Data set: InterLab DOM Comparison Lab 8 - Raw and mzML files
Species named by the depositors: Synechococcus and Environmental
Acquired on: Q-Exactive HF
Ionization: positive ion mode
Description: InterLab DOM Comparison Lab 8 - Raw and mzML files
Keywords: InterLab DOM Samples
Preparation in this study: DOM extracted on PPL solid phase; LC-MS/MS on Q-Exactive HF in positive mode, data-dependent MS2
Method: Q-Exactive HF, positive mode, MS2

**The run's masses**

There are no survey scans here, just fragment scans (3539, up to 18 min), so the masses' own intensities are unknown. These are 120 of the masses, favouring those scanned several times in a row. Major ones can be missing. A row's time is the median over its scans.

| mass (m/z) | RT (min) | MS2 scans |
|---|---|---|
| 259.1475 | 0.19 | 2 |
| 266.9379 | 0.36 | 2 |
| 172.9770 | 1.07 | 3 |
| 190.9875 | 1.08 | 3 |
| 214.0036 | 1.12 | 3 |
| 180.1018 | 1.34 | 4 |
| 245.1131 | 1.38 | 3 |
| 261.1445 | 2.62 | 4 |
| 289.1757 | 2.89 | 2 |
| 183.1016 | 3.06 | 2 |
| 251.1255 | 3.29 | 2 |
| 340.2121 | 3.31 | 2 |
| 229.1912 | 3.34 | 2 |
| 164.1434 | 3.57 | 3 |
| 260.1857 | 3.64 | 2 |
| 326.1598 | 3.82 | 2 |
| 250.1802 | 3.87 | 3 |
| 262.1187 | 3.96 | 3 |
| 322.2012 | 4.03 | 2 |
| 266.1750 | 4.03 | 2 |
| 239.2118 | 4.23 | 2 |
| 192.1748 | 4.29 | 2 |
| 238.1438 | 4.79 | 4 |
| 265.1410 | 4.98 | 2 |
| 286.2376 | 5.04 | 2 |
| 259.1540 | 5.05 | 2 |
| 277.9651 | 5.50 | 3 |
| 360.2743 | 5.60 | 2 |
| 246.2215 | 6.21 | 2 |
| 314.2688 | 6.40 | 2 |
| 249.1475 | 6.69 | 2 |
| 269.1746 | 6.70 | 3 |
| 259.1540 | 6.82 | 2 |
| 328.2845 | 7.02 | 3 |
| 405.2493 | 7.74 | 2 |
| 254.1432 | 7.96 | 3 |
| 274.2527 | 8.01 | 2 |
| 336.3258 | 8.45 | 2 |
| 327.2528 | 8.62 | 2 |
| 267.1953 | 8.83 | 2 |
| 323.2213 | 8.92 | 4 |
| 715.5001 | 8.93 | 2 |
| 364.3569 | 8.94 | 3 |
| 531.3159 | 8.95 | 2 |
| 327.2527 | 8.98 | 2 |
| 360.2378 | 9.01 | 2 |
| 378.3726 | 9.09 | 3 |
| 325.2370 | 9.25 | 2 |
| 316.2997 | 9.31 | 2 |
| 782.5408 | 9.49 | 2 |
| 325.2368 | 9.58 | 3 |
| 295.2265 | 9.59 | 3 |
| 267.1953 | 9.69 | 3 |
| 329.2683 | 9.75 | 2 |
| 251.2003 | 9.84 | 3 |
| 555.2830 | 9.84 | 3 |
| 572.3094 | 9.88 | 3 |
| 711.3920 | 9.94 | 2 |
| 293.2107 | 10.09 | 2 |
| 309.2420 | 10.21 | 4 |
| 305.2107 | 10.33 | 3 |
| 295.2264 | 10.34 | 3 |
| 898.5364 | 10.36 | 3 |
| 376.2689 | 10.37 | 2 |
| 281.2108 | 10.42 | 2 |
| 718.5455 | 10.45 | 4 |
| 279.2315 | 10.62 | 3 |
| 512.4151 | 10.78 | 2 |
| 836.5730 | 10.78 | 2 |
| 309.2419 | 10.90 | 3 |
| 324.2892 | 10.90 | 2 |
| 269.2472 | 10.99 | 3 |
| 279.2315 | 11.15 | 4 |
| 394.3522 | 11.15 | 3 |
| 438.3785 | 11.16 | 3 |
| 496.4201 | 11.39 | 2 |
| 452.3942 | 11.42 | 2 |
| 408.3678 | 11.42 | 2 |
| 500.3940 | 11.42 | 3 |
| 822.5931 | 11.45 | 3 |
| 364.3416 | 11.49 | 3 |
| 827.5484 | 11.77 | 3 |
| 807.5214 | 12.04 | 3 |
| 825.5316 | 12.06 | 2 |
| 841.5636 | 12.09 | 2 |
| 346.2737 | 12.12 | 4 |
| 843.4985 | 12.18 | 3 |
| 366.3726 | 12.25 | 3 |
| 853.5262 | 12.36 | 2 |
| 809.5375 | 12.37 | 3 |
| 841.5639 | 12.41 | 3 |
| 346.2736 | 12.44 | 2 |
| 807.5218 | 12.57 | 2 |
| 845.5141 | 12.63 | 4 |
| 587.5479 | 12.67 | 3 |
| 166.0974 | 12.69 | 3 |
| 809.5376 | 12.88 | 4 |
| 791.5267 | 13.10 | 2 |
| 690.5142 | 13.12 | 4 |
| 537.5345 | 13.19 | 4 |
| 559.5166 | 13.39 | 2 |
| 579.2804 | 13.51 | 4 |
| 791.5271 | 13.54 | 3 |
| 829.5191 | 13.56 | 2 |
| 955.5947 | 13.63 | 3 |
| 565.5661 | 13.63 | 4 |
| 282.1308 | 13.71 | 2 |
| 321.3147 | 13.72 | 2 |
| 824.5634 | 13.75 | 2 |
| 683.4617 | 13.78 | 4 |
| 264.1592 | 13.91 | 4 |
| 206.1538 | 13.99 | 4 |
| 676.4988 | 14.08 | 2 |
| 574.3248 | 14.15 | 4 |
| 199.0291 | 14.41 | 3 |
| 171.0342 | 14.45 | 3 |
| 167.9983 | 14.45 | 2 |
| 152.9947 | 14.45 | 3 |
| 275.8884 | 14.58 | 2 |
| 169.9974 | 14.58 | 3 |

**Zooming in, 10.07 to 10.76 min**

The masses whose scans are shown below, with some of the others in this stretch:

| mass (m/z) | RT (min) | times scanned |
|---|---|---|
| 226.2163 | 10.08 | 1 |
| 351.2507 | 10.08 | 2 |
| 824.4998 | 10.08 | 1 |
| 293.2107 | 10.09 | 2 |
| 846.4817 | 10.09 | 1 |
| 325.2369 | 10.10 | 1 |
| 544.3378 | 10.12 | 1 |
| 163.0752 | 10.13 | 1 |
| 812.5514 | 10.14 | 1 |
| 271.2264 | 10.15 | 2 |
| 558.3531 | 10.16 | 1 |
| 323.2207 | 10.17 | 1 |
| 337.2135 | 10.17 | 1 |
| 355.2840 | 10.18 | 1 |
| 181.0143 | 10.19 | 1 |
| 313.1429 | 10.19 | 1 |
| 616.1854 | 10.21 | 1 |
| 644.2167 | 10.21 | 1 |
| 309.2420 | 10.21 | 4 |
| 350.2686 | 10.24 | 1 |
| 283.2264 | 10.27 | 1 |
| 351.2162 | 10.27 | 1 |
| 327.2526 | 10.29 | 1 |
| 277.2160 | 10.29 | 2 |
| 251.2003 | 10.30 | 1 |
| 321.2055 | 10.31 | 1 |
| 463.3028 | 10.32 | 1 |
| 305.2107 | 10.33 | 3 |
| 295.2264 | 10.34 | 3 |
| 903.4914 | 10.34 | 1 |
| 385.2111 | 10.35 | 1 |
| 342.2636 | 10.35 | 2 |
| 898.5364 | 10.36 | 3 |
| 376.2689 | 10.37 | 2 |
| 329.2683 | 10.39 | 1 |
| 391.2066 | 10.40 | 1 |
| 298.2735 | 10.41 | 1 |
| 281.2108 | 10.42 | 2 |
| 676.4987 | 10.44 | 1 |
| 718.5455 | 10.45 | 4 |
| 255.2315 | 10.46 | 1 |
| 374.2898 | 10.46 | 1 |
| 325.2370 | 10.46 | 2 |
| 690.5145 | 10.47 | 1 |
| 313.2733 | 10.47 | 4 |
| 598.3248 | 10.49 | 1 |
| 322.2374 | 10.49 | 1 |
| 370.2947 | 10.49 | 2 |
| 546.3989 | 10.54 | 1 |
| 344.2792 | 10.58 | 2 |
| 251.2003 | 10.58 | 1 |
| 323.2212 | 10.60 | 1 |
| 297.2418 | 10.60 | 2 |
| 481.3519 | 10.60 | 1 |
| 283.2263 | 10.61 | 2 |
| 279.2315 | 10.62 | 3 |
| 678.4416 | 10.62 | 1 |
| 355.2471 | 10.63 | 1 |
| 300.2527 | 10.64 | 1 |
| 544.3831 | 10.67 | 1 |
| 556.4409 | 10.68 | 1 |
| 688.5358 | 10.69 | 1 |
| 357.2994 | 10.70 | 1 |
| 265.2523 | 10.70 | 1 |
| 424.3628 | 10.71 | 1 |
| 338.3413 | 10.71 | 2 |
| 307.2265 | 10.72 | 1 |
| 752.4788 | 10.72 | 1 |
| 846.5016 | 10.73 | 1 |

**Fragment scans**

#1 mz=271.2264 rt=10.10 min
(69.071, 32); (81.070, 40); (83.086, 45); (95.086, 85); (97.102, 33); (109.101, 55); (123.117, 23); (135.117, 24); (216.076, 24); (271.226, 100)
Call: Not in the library, but it fragments like FA 16:1 offset by +15.9949 = +O. That gives C16H30O3 ([M+H]+). Probably an extra oxygen (hydroxylated or oxidized form); the site is not known. The scaffold is a hypothesis.
Peak formulas, by exact mass:
  69.071 C5H9+
  81.070 C6H9+
  83.086 C6H11+
  95.086 C7H11+
  97.102 C7H13+
  109.101 C8H13+
  123.117 C9H15+
  135.117 C10H15+
  271.226 C16H31O3+ (precursor)

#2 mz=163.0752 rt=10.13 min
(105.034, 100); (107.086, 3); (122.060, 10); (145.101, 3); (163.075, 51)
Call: Ion formula C10H11O2+; adduct and structure open. Estimated probability 1.00.
Peak formulas, by exact mass:
  105.034 C7H5O+
  163.075 C10H11O2+ (precursor)

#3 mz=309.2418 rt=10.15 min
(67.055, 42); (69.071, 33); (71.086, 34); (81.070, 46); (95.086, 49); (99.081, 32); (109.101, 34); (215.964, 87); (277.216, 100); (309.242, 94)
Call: Ion formula C19H33O3+; adduct and structure open. Estimated probability 1.00.
Peak formulas, by exact mass:
  67.055 C5H7+
  69.071 C5H9+
  71.086 C5H11+
  81.070 C6H9+
  95.086 C7H11+
  99.081 C6H11O+
  109.101 C8H13+
  277.216 C18H29O2+
  309.242 C19H33O3+ (precursor)

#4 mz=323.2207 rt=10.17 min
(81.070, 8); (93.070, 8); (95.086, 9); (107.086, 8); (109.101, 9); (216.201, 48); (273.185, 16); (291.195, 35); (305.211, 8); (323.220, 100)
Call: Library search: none. No confident formula. Neutral losses: H2O to 305.211, CH4O to 291.195.

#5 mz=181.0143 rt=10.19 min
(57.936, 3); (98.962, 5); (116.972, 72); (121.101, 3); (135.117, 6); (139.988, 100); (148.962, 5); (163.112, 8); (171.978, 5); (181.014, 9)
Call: Reads as inorganic or metal-containing ion. Estimated probability 0.80.

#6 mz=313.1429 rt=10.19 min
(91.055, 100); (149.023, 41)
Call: [M+H]+ of C19H20O4: Benzyl butyl phthalate, CCCCOC(=O)c1ccccc1C(=O)OCc1ccccc1, or an isomer much like it. Estimated probability 0.94. Likely class: Benzene and substituted derivatives.
Peak formulas, by exact mass:
  91.055 C7H7+
  149.023 C8H5O3+

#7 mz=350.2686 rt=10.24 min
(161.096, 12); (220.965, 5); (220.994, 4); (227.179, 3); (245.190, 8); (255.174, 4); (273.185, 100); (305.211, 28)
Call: Ion formula C21H36NO3+; adduct and structure open. Estimated probability 0.98.
Peak formulas, by exact mass:
  161.096 C11H13O+
  245.190 C17H25O+
  273.185 C18H25O2+
  305.211 C19H29O3+

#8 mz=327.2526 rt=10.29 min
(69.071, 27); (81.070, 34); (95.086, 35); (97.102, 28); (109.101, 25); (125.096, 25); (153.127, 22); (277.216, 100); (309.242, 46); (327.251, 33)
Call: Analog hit: FA 18:1;O methyl ester | [M+H-H2O]+ | delta +31.9898 | +O2. That gives C19H35O4+. The formula is firmer than the structure.
Peak formulas, by exact mass:
  69.071 C5H9+
  81.070 C6H9+
  95.086 C7H11+
  97.102 C7H13+
  109.101 C8H13+
  125.096 C8H13O+
  153.127 C10H17O+
  277.216 C18H29O2+
  327.251 C19H35O4+ (precursor)

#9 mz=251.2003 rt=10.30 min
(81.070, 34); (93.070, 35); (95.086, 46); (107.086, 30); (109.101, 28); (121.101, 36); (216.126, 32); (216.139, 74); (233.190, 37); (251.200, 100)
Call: Ion formula C16H27O2+; adduct and structure open. Estimated probability 1.00.
Peak formulas, by exact mass:
  81.070 C6H9+
  93.070 C7H9+
  95.086 C7H11+
  107.086 C8H11+
  109.101 C8H13+
  121.101 C9H13+
  233.190 C16H25O+
  251.200 C16H27O2+ (precursor)

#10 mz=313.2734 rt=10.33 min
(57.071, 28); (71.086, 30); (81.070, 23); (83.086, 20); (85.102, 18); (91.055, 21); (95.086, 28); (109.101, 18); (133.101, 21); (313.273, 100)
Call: Likely the lipid MG 16:0 (C19H38O4, [M+H-H2O]+). Estimated probability 0.86.
Peak formulas, by exact mass:
  57.071 C4H9+
  71.086 C5H11+
  81.070 C6H9+
  83.086 C6H11+
  85.102 C6H13+
  91.055 C7H7+
  95.086 C7H11+
  109.101 C8H13+
  133.101 C10H13+
  313.273 C19H37O3+ (precursor)

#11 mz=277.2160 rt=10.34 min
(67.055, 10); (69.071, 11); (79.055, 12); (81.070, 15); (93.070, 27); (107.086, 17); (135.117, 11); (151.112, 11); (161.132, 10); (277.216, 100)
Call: Ion formula C18H29O2+; adduct and structure open. Estimated probability 1.00.
Peak formulas, by exact mass:
  67.055 C5H7+
  69.071 C5H9+
  79.055 C6H7+
  81.070 C6H9+
  93.070 C7H9+
  107.086 C8H11+
  135.117 C10H15+
  151.112 C10H15O+
  161.132 C12H17+
  277.216 C18H29O2+ (precursor)

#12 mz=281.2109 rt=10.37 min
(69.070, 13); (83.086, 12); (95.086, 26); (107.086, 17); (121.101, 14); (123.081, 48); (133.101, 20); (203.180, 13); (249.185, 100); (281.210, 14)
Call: Tentatively the lipid FA 16:3;O methyl ester (C17H28O3, [M+H]+). Estimated probability 0.68.
Peak formulas, by exact mass:
  69.070 C5H9+
  83.086 C6H11+
  95.086 C7H11+
  107.086 C8H11+
  121.101 C9H13+
  123.081 C8H11O+
  133.101 C10H13+
  203.180 C15H23+
  249.185 C16H25O2+
  281.210 C17H29O3+ (precursor)

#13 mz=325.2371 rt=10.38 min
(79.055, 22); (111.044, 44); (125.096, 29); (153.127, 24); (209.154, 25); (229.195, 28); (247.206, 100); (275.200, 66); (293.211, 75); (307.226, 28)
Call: Tentatively the lipid FA 18:3;O2 methyl ester (C19H32O4, [M+H]+). Estimated probability 0.56.
Peak formulas, by exact mass:
  79.055 C6H7+
  111.044 C6H7O2+
  125.096 C8H13O+
  153.127 C10H17O+
  209.154 C13H21O2+
  229.195 C17H25+
  247.206 C17H27O+
  275.200 C18H27O2+
  293.211 C18H29O3+
  307.226 C19H31O3+

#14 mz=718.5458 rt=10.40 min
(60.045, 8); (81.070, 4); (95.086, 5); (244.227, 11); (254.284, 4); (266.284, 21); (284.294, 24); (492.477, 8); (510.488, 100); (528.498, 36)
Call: Likely formula C39H75NO10 ([M+H]+, ion C39H76NO10+). Estimated probability 0.93.
Peak formulas, by exact mass:
  60.045 C2H6NO+
  81.070 C6H9+
  95.086 C7H11+
  244.227 C14H30NO2+
  266.284 C18H36N+
  284.294 C18H38NO+
  492.477 C32H62NO2+
  510.488 C32H64NO3+
  528.498 C32H66NO4+
Candidates for C39H75NO10 [M+H]+, with the chance of each:
  CCCCCCCCCCCCCCCC(O)C(COC1OC(C(=O)OC)C(O)C(O)C1O)NC(=O)C(O)CCCCCCCCCCCC, p=0.16
  something else, p=0.84

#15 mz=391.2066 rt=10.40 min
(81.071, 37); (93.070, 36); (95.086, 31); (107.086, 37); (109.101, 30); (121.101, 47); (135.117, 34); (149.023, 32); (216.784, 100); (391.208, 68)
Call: Tentative composition C17H31N2O8+. The call may need more than this one scan. Estimated probability 0.51.
Peak formulas, by exact mass:
  81.071 C6H9+
  93.070 C7H9+
  95.086 C7H11+
  107.086 C8H11+
  109.101 C8H13+
  121.101 C9H13+
  135.117 C10H15+
  149.023 C8H5O3+
  391.208 C17H31N2O8+ (precursor)

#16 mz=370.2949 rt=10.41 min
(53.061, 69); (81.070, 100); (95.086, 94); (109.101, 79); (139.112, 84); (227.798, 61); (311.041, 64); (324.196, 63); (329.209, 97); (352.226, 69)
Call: Ion formula C21H40NO4+; adduct and structure open.

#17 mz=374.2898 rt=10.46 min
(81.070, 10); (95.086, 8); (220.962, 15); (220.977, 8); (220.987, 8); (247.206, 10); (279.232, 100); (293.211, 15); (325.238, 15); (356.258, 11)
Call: Tentative composition C20H40NO5+. Estimated probability 0.86.
Peak formulas, by exact mass:
  81.070 C6H9+
  95.086 C7H11+
  247.206 C17H27O+
  279.232 C18H31O2+
  293.211 C18H29O3+
  325.238 C19H33O4+

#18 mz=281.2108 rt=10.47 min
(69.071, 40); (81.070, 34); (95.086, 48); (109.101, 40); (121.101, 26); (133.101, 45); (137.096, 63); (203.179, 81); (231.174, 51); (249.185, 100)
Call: Ion formula C17H29O3+; adduct and structure open. Estimated probability 1.00.
Peak formulas, by exact mass:
  69.071 C5H9+
  81.070 C6H9+
  95.086 C7H11+
  109.101 C8H13+
  121.101 C9H13+
  133.101 C10H13+
  137.096 C9H13O+
  203.179 C15H23+
  231.174 C16H23O+
  249.185 C16H25O2+

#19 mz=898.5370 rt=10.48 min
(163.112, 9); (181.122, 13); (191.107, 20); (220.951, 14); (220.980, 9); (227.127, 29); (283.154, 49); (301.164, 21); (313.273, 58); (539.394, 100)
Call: Likely formula C43H76O18 ([M+NH4]+, ion C43H80NO18+). This scan alone may not settle the call. Estimated probability 0.73.
Peak formulas, by exact mass:
  163.112 C11H15O+
  181.122 C11H17O2+
  191.107 C12H15O2+
  227.127 C12H19O4+
  283.154 C15H23O5+
  313.273 C19H37O3+
  539.394 C31H55O7+

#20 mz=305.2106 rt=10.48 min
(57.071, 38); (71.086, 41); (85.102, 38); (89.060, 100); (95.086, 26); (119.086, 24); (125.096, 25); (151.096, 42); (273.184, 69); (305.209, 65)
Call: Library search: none. No confident formula. Neutral losses: CH4O to 273.184.

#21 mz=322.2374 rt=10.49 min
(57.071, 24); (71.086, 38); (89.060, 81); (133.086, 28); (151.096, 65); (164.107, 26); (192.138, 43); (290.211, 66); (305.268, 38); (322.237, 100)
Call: Likely formula C19H31NO3 ([M+H]+, ion C19H32NO3+). Estimated probability 0.97.
Peak formulas, by exact mass:
  57.071 C4H9+
  71.086 C5H11+
  164.107 C10H14NO+
  192.138 C12H18NO+
  290.211 C18H28NO2+
  322.237 C19H32NO3+ (precursor)

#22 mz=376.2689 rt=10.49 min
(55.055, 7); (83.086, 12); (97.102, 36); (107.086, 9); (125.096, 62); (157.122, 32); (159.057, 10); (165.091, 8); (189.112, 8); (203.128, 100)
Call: Likely formula C19H34O6 ([M+NH4]+, ion C19H38NO6+). Estimated probability 0.94.
Peak formulas, by exact mass:
  55.055 C4H7+
  83.086 C6H11+
  97.102 C7H13+
  107.086 C8H11+
  125.096 C8H13O+
  157.122 C9H17O2+
  165.091 C10H13O2+
  189.112 C9H17O4+
  203.128 C10H19O4+
Candidates for C19H34O6 [M+NH4]+, with the chance of each:
  COC(=O)CCCCCCCC(=O)OCCCCCCCCC(=O)O (in silico), p=0.12
  CCCCCCC(CC(=O)O)OC(=O)CCCCCCCCC(=O)O (in silico), p=0.03
  O=C(O)CCCCCCCCOC(=O)CCCCCCCCC(=O)O (in silico), p=0.03
  something else, p=0.82

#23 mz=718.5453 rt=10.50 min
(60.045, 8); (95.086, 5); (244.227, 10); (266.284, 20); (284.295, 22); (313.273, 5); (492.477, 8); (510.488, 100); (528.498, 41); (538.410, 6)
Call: Likely formula C39H75NO10 ([M+H]+, ion C39H76NO10+). Estimated probability 0.93. Likely class: Sphingolipids.
Peak formulas, by exact mass:
  60.045 C2H6NO+
  95.086 C7H11+
  244.227 C14H30NO2+
  266.284 C18H36N+
  284.295 C18H38NO+
  313.273 C19H37O3+
  492.477 C32H62NO2+
  510.488 C32H64NO3+
  528.498 C32H66NO4+
Candidates for C39H75NO10 [M+H]+, with the chance of each:
  CCCCCCCCCCCCCCCC(O)C(COC1OC(C(=O)OC)C(O)C(O)C1O)NC(=O)C(O)CCCCCCCCCCCC, p=0.16
  something else, p=0.84

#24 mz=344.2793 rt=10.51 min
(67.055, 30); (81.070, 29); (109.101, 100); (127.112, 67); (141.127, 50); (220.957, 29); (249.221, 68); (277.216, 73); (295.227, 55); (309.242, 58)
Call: Likely formula C19H34O4 ([M+NH4]+, ion C19H38NO4+). Estimated probability 0.91.
Peak formulas, by exact mass:
  67.055 C5H7+
  81.070 C6H9+
  109.101 C8H13+
  127.112 C8H15O+
  141.127 C9H17O+
  249.221 C17H29O+
  295.227 C18H31O3+
  309.242 C19H33O3+

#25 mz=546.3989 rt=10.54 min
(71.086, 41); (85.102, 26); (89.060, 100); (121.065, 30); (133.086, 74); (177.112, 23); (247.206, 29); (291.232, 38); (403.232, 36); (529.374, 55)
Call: Ion formula C29H56NO8+; adduct and structure open. Estimated probability 1.00.
Peak formulas, by exact mass:
  71.086 C5H11+
  85.102 C6H13+
  121.065 C8H9O+
  247.206 C17H27O+
  291.232 C19H31O2+
  403.232 C20H35O8+
  529.374 C29H53O8+

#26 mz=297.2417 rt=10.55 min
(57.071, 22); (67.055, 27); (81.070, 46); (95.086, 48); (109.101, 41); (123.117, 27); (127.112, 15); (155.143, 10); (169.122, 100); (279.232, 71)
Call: Ion formula C18H33O3+; adduct and structure open. Estimated probability 1.00.
Peak formulas, by exact mass:
  57.071 C4H9+
  67.055 C5H7+
  81.070 C6H9+
  95.086 C7H11+
  109.101 C8H13+
  123.117 C9H15+
  127.112 C8H15O+
  155.143 C10H19O+
  169.122 C10H17O2+
  279.232 C18H31O2+

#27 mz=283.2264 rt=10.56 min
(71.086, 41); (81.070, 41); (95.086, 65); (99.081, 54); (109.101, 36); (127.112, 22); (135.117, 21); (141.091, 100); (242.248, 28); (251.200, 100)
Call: Tentatively the lipid FA 16:2;O methyl ester (C17H30O3, [M+H]+). Estimated probability 0.51.
Peak formulas, by exact mass:
  71.086 C5H11+
  81.070 C6H9+
  95.086 C7H11+
  99.081 C6H11O+
  109.101 C8H13+
  127.112 C8H15O+
  135.117 C10H15+
  141.091 C8H13O2+
  251.200 C16H27O2+

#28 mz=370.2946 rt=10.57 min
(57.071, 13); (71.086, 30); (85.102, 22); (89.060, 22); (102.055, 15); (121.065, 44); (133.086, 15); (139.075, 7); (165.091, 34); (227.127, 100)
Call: Ion formula C21H40NO4+; adduct and structure open. Estimated probability 1.00. Likely class: Phenol ethers.
Peak formulas, by exact mass:
  57.071 C4H9+
  71.086 C5H11+
  85.102 C6H13+
  121.065 C8H9O+
  139.075 C8H11O2+
  165.091 C10H13O2+
  227.127 C12H19O4+

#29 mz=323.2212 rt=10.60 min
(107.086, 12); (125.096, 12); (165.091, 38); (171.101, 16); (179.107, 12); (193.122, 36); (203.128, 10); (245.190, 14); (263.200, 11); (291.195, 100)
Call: Likely formula C19H30O4 ([M+H]+, ion C19H31O4+). Estimated probability 0.97.
Peak formulas, by exact mass:
  107.086 C8H11+
  125.096 C8H13O+
  165.091 C10H13O2+
  171.101 C9H15O3+
  179.107 C11H15O2+
  193.122 C12H17O2+
  203.128 C10H19O4+
  245.190 C17H25O+
  263.200 C17H27O2+

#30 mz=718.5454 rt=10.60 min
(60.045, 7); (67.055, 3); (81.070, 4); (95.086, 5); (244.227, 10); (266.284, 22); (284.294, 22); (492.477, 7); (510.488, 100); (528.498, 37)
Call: Likely formula C39H75NO10 ([M+H]+, ion C39H76NO10+). Estimated probability 0.93.
Peak formulas, by exact mass:
  60.045 C2H6NO+
  81.070 C6H9+
  95.086 C7H11+
  244.227 C14H30NO2+
  266.284 C18H36N+
  492.477 C32H62NO2+
  510.488 C32H64NO3+
  528.498 C32H66NO4+
Candidates for C39H75NO10 [M+H]+, with the chance of each:
  CCCCCCCCCCCCCCCC(O)C(COC1OC(C(=O)OC)C(O)C(O)C1O)NC(=O)C(O)CCCCCCCCCCCC, p=0.16
  something else, p=0.84

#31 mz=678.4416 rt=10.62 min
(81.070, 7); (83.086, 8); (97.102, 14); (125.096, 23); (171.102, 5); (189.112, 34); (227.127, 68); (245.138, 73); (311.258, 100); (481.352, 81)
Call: Likely formula C34H60O12 ([M+NH4]+, ion C34H64NO12+). Estimated probability 0.96.
Peak formulas, by exact mass:
  81.070 C6H9+
  83.086 C6H11+
  97.102 C7H13+
  125.096 C8H13O+
  171.102 C9H15O3+
  189.112 C9H17O4+
  227.127 C12H19O4+
  245.138 C12H21O5+
  311.258 C19H35O3+
  481.352 C28H49O6+

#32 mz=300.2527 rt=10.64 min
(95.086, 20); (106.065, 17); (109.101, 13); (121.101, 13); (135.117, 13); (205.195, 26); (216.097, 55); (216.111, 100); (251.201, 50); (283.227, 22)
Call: Appears at about the same time as scan 27, and the two masses fit one molecule, C17H30O3, as [M+H]+ there and [M+NH4]+ here. That would make the ion C17H34NO3+.
Peak formulas, by exact mass:
  95.086 C7H11+
  106.065 C7H8N+
  109.101 C8H13+
  121.101 C9H13+
  135.117 C10H15+
  205.195 C15H25+
  251.201 C16H27O2+
  283.227 C17H31O3+

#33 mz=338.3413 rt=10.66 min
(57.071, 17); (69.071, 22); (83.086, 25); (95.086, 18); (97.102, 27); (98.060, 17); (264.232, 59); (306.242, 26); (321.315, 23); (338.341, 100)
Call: Likely formula C22H43NO ([M+H]+, ion C22H44NO+). Estimated probability 0.99.
Peak formulas, by exact mass:
  57.071 C4H9+
  69.071 C5H9+
  83.086 C6H11+
  95.086 C7H11+
  97.102 C7H13+
  98.060 C5H8NO+
  321.315 C22H41O+
  338.341 C22H44NO+ (precursor)

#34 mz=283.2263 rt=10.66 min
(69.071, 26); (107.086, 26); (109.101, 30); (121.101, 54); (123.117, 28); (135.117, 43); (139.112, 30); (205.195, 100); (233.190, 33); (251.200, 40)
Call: Level 3: related to FA 15:1 methyl ester, with +CO (+27.9949 Da). That gives C17H30O3 ([M+H]+). Treat the relationship as a lead only.
Peak formulas, by exact mass:
  107.086 C8H11+
  109.101 C8H13+
  121.101 C9H13+
  123.117 C9H15+
  135.117 C10H15+
  139.112 C9H15O+
  205.195 C15H25+
  233.190 C16H25O+
  251.200 C16H27O2+

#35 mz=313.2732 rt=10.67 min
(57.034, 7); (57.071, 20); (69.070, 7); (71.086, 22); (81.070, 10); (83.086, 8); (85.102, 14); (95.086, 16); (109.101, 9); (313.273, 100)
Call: Tentatively the lipid MG 16:0 (C19H38O4, [M+H-H2O]+). Estimated probability 0.58.
Peak formulas, by exact mass:
  57.034 C3H5O+
  57.071 C4H9+
  69.070 C5H9+
  71.086 C5H11+
  81.070 C6H9+
  83.086 C6H11+
  85.102 C6H13+
  95.086 C7H11+
  109.101 C8H13+
  313.273 C19H37O3+ (precursor)

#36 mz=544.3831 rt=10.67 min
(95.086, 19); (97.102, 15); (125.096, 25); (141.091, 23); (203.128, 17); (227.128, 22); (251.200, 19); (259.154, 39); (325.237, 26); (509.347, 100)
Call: Likely formula C29H50O8 ([M+NH4]+, ion C29H54NO8+). Estimated probability 0.98.
Peak formulas, by exact mass:
  95.086 C7H11+
  97.102 C7H13+
  125.096 C8H13O+
  141.091 C8H13O2+
  203.128 C10H19O4+
  227.128 C12H19O4+
  251.200 C16H27O2+
  259.154 C13H23O5+
  325.237 C19H33O4+
  509.347 C29H49O7+

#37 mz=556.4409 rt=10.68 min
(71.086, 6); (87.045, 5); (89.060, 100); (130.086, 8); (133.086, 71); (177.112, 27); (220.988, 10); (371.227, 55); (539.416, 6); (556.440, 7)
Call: Ion formula C28H62NO9+; adduct and structure open. Estimated probability 1.00. Likely class: Organooxygen compounds.
Peak formulas, by exact mass:
  71.086 C5H11+
  87.045 C4H7O2+
  89.060 C4H9O2+
  133.086 C6H13O3+
  177.112 C8H17O4+
  371.227 C16H35O9+
  539.416 C28H59O9+
  556.440 C28H62NO9+ (precursor)

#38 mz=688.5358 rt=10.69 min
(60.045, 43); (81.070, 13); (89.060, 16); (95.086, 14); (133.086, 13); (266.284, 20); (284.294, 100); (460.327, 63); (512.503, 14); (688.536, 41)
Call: [M+H]+ of C38H73NO9; probably alpha-glucuronyl ceramide, CCCCCCCCCCCCCCCC(O)C(COC1OC(C(=O)O)C(O)C(O)C1O)NC(=O)CCCCCCCCCCCCC or a near isomer. Estimated probability 0.70.
Peak formulas, by exact mass:
  60.045 C2H6NO+
  81.070 C6H9+
  95.086 C7H11+
  266.284 C18H36N+
  284.294 C18H38NO+
  460.327 C24H46NO7+
  512.503 C32H66NO3+
  688.536 C38H74NO9+ (precursor)

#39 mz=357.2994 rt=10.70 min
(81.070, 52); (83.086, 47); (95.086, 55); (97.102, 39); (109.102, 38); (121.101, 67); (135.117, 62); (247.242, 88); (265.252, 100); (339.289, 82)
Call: [M+H]+ of MG 18:1, C21H40O4; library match, given at the level the spectrum supports.
Peak formulas, by exact mass:
  81.070 C6H9+
  83.086 C6H11+
  95.086 C7H11+
  97.102 C7H13+
  109.102 C8H13+
  121.101 C9H13+
  135.117 C10H15+
  247.242 C18H31+
  265.252 C18H33O+
  339.289 C21H39O3+

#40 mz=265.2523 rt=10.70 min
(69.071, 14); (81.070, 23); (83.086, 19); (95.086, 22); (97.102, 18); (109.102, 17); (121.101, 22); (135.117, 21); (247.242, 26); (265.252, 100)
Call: Ion formula C18H33O+; adduct and structure open. Estimated probability 1.00.
Peak formulas, by exact mass:
  69.071 C5H9+
  81.070 C6H9+
  83.086 C6H11+
  95.086 C7H11+
  97.102 C7H13+
  109.102 C8H13+
  121.101 C9H13+
  135.117 C10H15+
  247.242 C18H31+
  265.252 C18H33O+ (precursor)

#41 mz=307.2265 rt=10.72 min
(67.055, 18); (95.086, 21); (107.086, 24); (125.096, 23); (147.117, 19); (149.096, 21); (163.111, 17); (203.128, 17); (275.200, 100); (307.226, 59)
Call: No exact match. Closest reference: FA 18:2;O3 ([M+H-2H2O]+ 293.2111), shifted by +14.0157 (+CH2). That gives C19H31O3+. Reads as one more CH2 (methylated form or homolog). The formula is firmer than the structure.
Peak formulas, by exact mass:
  67.055 C5H7+
  95.086 C7H11+
  107.086 C8H11+
  125.096 C8H13O+
  147.117 C11H15+
  149.096 C10H13O+
  163.111 C11H15O+
  275.200 C18H27O2+
  307.226 C19H31O3+ (precursor)

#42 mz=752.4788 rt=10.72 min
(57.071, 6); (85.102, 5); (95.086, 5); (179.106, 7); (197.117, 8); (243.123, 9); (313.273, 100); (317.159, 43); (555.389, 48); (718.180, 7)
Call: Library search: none. Tentative formulas, best first: C37H70NO14+ 0.51. Top candidate: [M+NH4]+ of C37H66O14. Assuming C37H70NO14+: fragments: 555.389 C31H55O8+, 317.159 C15H25O7+, 313.273 C19H37O3+, 243.123 C12H19O5+, 197.117 C11H17O3+, 179.106 C11H15O2+, 95.086 C7H11+, 85.102 C6H13+, 57.071 C4H9+.

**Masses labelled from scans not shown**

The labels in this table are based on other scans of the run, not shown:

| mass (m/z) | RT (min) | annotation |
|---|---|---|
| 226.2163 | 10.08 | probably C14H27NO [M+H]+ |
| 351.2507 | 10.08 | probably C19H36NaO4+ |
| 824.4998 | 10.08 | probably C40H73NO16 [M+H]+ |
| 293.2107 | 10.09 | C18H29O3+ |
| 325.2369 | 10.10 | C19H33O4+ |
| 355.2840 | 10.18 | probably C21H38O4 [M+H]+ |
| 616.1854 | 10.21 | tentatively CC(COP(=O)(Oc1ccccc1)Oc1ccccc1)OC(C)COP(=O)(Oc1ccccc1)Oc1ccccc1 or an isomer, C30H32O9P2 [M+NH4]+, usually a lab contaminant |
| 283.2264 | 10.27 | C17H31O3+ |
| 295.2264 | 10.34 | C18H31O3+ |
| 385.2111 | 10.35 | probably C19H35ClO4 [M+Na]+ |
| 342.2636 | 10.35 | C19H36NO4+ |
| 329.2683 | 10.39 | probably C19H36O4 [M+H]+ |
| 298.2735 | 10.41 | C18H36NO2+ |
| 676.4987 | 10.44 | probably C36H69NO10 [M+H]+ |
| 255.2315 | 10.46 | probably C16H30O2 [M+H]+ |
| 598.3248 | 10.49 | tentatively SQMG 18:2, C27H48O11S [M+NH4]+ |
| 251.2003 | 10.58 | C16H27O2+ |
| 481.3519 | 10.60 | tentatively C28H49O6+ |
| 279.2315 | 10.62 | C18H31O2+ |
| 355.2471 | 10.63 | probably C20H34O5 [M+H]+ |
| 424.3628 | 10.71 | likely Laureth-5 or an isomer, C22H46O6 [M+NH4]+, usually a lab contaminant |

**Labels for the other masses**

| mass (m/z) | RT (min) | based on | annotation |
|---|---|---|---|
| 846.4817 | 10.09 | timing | probably [M+Na]+ of the molecule that gives 824.4998 (C40H73NO16) |
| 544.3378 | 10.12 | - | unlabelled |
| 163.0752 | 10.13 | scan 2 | C10H11O2+ |
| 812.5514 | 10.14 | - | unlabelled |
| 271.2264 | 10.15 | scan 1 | probably C16H30O3 [M+H]+ |
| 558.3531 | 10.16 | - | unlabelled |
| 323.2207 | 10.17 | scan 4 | unlabelled |
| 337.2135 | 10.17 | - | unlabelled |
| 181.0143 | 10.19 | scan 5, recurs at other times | probably an inorganic or metal-containing ion (perhaps background, or a peak's tail) |
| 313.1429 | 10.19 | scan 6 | Benzyl butyl phthalate or an isomer, C19H20O4 [M+H]+, usually a lab contaminant |
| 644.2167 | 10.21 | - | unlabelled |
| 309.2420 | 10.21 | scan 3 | C19H33O3+ |
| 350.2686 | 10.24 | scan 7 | C21H36NO3+ |
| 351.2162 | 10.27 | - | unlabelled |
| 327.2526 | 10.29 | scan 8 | C19H35O4+ |
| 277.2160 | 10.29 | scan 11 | C18H29O2+ |
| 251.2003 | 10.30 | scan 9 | C16H27O2+ |
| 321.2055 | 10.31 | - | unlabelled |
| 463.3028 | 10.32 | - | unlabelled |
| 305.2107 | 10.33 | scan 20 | unlabelled |
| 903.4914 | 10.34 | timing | probably [M+Na]+ of the molecule that gives 898.5364 (C43H76O18) |
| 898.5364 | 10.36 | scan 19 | probably C43H76O18 [M+NH4]+ |
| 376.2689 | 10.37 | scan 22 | probably C19H34O6 [M+NH4]+ |
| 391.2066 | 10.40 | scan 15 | tentatively C17H31N2O8+ |
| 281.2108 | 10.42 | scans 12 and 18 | tentatively FA 16:3;O methyl ester, C17H28O3 [M+H]+ |
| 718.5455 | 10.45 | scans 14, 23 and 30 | probably C39H75NO10 [M+H]+ |
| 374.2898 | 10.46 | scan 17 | tentatively C20H40NO5+ |
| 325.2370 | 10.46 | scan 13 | tentatively FA 18:3;O2 methyl ester, C19H32O4 [M+H]+ |
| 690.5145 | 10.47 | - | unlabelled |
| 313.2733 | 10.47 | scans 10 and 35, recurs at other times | likely MG 16:0, C19H38O4 [M+H-H2O]+ (perhaps background, or a peak's tail) |
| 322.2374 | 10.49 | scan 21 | probably C19H31NO3 [M+H]+ |
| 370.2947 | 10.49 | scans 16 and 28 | probably C21H40NO4+ |
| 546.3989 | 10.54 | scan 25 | C29H56NO8+ |
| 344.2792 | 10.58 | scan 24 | probably C19H34O4 [M+NH4]+ |
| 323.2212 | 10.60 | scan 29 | probably C19H30O4 [M+H]+ |
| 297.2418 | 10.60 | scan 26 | C18H33O3+ |
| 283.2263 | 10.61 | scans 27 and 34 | tentatively FA 16:2;O methyl ester, C17H30O3 [M+H]+ |
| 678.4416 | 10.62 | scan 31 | probably C34H60O12 [M+NH4]+ |
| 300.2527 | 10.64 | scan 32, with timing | probably [M+NH4]+ of the molecule that gives 283.2263 (tentatively FA 16:2;O methyl ester) |
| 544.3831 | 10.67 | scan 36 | probably C29H50O8 [M+NH4]+ |
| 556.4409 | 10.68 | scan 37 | C28H62NO9+, in a PEG-type series, so probably a contaminant |
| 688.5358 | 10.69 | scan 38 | likely alpha-glucuronyl ceramide or an isomer, C38H73NO9 [M+H]+ |
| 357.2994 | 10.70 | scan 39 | putatively MG 18:1, C21H40O4 [M+H]+ |
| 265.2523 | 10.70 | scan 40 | C18H33O+ |
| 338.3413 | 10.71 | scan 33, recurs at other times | probably C22H43NO [M+H]+ (perhaps background, or a peak's tail) |
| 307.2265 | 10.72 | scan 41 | C19H31O3+ |
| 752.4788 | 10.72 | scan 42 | unlabelled |
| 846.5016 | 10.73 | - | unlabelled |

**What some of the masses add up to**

- At 10.08 min, 2 masses probably come from one molecule, C40H73NO16: 824.4998 [M+H]+ and 846.4817 [M+Na]+.
- At 10.36 min, 2 masses probably come from one molecule, C43H76O18: 898.5364 [M+NH4]+ and 903.4914 [M+Na]+.
- At 10.61 min, 2 masses probably come from one molecule, tentatively FA 16:2;O methyl ester (C17H30O3): 283.2263 [M+H]+ and 300.2527 [M+NH4]+.